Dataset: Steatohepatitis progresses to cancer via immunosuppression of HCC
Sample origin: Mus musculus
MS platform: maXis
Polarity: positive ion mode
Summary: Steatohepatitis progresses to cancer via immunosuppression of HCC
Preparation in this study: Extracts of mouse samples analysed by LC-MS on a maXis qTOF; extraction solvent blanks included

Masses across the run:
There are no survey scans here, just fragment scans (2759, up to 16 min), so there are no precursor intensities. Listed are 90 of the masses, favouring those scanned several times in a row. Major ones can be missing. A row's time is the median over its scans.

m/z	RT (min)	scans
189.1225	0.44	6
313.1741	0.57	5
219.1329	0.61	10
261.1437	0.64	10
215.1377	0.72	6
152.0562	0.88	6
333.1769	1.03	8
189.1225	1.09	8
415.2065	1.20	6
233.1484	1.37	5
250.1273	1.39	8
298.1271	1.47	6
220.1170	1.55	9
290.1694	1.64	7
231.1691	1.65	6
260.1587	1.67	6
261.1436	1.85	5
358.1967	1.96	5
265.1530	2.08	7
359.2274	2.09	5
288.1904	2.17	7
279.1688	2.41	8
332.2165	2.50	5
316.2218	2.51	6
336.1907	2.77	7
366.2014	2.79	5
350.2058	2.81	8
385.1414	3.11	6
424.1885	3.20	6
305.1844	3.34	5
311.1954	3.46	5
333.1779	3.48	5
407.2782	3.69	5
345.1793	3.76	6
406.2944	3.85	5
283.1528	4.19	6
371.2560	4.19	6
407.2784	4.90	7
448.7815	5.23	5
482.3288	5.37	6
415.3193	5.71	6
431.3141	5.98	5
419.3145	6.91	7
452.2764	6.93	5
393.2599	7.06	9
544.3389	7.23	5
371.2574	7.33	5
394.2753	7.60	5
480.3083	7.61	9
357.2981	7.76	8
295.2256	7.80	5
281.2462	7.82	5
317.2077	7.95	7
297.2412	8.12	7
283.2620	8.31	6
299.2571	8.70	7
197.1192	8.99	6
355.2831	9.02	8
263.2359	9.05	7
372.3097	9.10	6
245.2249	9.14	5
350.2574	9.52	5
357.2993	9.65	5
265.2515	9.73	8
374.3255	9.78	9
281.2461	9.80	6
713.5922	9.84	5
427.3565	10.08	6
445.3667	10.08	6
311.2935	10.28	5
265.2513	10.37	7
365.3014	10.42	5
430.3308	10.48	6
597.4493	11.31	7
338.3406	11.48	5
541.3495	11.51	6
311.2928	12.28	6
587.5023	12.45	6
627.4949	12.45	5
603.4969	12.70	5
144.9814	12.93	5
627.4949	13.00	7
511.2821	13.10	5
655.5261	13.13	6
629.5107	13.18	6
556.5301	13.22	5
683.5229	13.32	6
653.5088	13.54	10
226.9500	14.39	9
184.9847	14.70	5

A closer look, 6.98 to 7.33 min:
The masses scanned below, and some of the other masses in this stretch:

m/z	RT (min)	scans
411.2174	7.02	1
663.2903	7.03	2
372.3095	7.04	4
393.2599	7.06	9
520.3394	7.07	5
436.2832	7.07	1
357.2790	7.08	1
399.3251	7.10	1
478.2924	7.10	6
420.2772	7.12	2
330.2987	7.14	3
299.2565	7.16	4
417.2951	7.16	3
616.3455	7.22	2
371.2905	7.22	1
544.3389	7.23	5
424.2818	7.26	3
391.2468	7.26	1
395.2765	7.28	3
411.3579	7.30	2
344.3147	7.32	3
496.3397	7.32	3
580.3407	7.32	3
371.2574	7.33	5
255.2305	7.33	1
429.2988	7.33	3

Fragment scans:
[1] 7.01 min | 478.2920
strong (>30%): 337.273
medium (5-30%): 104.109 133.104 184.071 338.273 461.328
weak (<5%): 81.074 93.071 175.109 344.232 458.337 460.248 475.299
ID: Fragments: 344.232 C18H35NO3P+, 337.273 C21H37O3+. Composition C23H45NO7P+; not identified further. Confidence 0.97.

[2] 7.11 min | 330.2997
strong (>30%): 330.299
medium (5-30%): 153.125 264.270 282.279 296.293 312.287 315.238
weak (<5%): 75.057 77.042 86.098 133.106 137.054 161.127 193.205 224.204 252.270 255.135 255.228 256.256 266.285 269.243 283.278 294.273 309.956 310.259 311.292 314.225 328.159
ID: Mass differences fit H2O to 312.287, CH2O2 + H2O to 266.285. Best ion formula, uncertain: C19H40NO3+.

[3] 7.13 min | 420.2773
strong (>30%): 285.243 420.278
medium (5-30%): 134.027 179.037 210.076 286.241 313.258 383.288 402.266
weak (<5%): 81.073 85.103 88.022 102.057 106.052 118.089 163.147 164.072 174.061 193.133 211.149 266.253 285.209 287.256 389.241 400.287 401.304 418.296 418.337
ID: Mass differences fit H2O to 402.266. Likely formula C21H41NO5S ([M+H]+, ion C21H42NO5S+). This scan alone may not settle the call. Confidence 0.74.
Structure candidates for C21H41NO5S [M+H]+, most likely first:
CCCCCCCCCCCCCC(=O)OCC(O)CSCC(NC)C(=O)O (in silico) (0.11)
other (0.89)

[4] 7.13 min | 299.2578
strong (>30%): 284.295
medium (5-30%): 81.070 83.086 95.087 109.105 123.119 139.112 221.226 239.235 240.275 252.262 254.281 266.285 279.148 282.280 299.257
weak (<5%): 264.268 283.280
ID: Best ion formula, uncertain: C18H35O3+. This scan alone may not settle the call. Much of the strong signal is not assigned to this ion.

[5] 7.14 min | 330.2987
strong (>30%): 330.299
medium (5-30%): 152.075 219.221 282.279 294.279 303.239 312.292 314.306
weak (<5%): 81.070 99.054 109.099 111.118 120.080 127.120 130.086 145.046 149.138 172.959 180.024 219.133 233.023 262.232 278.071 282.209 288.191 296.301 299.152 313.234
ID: Mass differences fit 2 H2O to 294.279. Best ion formula, uncertain: C19H40NO3+.

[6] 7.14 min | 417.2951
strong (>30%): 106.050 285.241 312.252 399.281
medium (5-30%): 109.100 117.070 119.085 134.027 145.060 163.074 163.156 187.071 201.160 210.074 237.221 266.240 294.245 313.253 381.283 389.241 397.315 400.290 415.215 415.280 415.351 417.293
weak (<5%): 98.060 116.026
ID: Fragments: 399.281 C21H39N2O5+, 312.252 C18H34NO3+, 285.241 C17H33O3+, 106.050 C3H8NO3+. Best ion formula, uncertain: C21H41N2O6+. Confidence 0.57.

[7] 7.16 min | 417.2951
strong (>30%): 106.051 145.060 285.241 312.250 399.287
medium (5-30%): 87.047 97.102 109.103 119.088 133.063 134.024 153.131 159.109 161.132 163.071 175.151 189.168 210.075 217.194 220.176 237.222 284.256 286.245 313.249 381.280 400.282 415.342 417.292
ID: Mass differences fit H2O to 399.287. Best ion formula, uncertain: C21H41N2O6+. Confidence 0.57.

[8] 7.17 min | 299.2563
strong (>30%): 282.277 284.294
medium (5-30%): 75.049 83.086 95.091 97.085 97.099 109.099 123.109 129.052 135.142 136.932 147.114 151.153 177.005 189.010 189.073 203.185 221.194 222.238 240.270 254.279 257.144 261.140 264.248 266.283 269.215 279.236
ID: Assigned product ions: 97.099 C7H13+, 83.086 C6H11+. Best ion formula, uncertain: C18H35O3+. Much of the strong signal is not assigned to this ion.

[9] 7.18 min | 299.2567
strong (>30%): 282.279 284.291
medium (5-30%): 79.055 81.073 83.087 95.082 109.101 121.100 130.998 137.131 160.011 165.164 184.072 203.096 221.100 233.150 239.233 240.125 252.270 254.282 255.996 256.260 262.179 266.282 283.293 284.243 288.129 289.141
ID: Best ion formula, uncertain: C18H35O3+. This scan alone may not settle the call. Much of the strong signal is not assigned to this ion.

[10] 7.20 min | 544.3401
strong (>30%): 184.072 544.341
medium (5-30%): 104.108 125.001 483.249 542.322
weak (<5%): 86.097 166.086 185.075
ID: Peaks explained: 184.072 C5H15NO4P+, 125.001 C2H6O4P+, 104.108 C5H14NO+. Likely the lipid LPC 20:4 (C28H50NO7P, [M+H]+). Confidence 0.71.

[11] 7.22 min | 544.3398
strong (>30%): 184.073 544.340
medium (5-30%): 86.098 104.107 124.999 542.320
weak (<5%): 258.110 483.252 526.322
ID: Fragments are those of a lysophosphatidylcholine. Mass fits LPC 20:4, C28H50NO7P, as [M+H]+.

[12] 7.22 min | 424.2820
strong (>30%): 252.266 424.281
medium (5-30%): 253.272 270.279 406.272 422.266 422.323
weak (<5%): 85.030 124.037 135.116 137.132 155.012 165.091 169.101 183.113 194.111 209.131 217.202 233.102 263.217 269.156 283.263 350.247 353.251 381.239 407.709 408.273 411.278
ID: Mass differences fit H2O to 406.272. Likely the lipid LPE O-15:1 (C20H42NO6P, [M+H]+). Confidence 0.70.

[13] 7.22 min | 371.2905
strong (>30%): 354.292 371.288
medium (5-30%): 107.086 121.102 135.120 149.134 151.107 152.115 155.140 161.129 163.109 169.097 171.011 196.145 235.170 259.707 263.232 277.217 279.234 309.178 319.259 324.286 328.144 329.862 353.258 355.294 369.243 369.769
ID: Fragments with one fitting formula: 121.102 C9H13+, 107.086 C8H11+. Formula: undetermined. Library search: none.

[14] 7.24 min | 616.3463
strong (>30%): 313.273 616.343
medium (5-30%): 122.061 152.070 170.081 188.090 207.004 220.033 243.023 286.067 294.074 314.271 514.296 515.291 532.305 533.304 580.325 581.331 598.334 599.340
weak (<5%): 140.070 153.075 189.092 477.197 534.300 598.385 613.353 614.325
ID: Mass differences fit H2O to 598.334, 2 H2O to 580.325. Fragment formulas: 598.334 C27H53NO11P+, 580.325 C27H51NO10P+, 532.305 C26H47NO8P+, 313.273 C19H37O3+, 188.090 C8H14NO4+, 122.061 C7H8NO+. Likely formula C27H54NO12P ([M+H]+, ion C27H55NO12P+). Confidence 0.81. Class: Glycerophospholipids.
Structure candidates for C27H54NO12P [M+H]+, most likely first:
CCCCCCCCCCCCCCCC(=O)OCC(O)COP(=O)(O)OCCNCC1(O)OCC(O)C(O)C1O (0.34)
CCCCCCCCCCCCCCCC(=O)OC(CO)COP(=O)(O)OCCNCC1(O)OCC(O)C(O)C1O (0.12)
other (0.54)

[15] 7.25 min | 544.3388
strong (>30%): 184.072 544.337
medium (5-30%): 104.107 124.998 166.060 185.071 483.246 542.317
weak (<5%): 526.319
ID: Fragments: 184.072 C5H15NO4P+, 104.107 C5H14NO+. lysophosphatidylcholine; LPC 20:4; C28H50NO7P; [M+H]+.

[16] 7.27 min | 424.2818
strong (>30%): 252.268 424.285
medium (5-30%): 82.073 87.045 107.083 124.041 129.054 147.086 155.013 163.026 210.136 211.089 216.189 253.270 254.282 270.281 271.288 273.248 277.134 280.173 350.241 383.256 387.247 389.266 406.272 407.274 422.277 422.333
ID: Mass differences fit H2O to 406.272. Best ion formula, uncertain: C20H43NO6P+. Confidence 0.57.

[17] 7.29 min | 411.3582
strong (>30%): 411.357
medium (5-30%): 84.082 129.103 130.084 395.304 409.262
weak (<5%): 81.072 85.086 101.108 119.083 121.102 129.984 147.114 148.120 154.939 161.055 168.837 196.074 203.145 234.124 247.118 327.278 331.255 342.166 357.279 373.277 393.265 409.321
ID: Peaks explained: 147.114 C6H15N2O2+, 129.103 C6H13N2O+, 84.082 C5H10N+. Likely formula C24H46N2O3 ([M+H]+, ion C24H47N2O3+).

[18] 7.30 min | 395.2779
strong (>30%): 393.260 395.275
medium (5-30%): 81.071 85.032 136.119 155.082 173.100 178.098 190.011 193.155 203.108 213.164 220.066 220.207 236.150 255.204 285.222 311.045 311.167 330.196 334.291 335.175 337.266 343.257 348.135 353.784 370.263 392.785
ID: Fragments with one fitting formula: 81.071 C6H9+. Formula: undetermined. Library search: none.

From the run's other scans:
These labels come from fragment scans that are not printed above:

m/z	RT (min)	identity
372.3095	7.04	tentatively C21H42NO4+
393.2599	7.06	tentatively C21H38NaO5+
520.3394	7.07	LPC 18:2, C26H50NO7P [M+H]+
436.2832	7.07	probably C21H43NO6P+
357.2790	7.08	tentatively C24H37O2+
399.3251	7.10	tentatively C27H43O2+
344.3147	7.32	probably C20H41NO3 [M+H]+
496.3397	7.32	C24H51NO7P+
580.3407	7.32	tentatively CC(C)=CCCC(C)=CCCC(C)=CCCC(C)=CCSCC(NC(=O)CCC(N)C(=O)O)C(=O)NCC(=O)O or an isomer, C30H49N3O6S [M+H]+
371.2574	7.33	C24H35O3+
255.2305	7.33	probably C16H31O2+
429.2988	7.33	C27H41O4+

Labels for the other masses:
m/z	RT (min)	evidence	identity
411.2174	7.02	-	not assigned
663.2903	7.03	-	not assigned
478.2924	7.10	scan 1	C23H45NO7P+
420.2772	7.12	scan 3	probably C21H41NO5S [M+H]+
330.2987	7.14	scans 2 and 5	tentatively C19H40NO3+
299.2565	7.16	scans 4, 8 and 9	tentatively C18H35O3+ (the spectrum may be mixed)
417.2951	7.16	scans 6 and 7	tentatively C21H41N2O6+
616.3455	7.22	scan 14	probably C27H54NO12P [M+H]+
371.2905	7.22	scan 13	not assigned
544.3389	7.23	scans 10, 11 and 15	likely LPC 20:4, C28H50NO7P [M+H]+
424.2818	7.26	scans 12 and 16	likely LPE O-15:1, C20H42NO6P [M+H]+
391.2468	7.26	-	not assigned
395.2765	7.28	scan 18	not assigned
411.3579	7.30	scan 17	probably C24H46N2O3 [M+H]+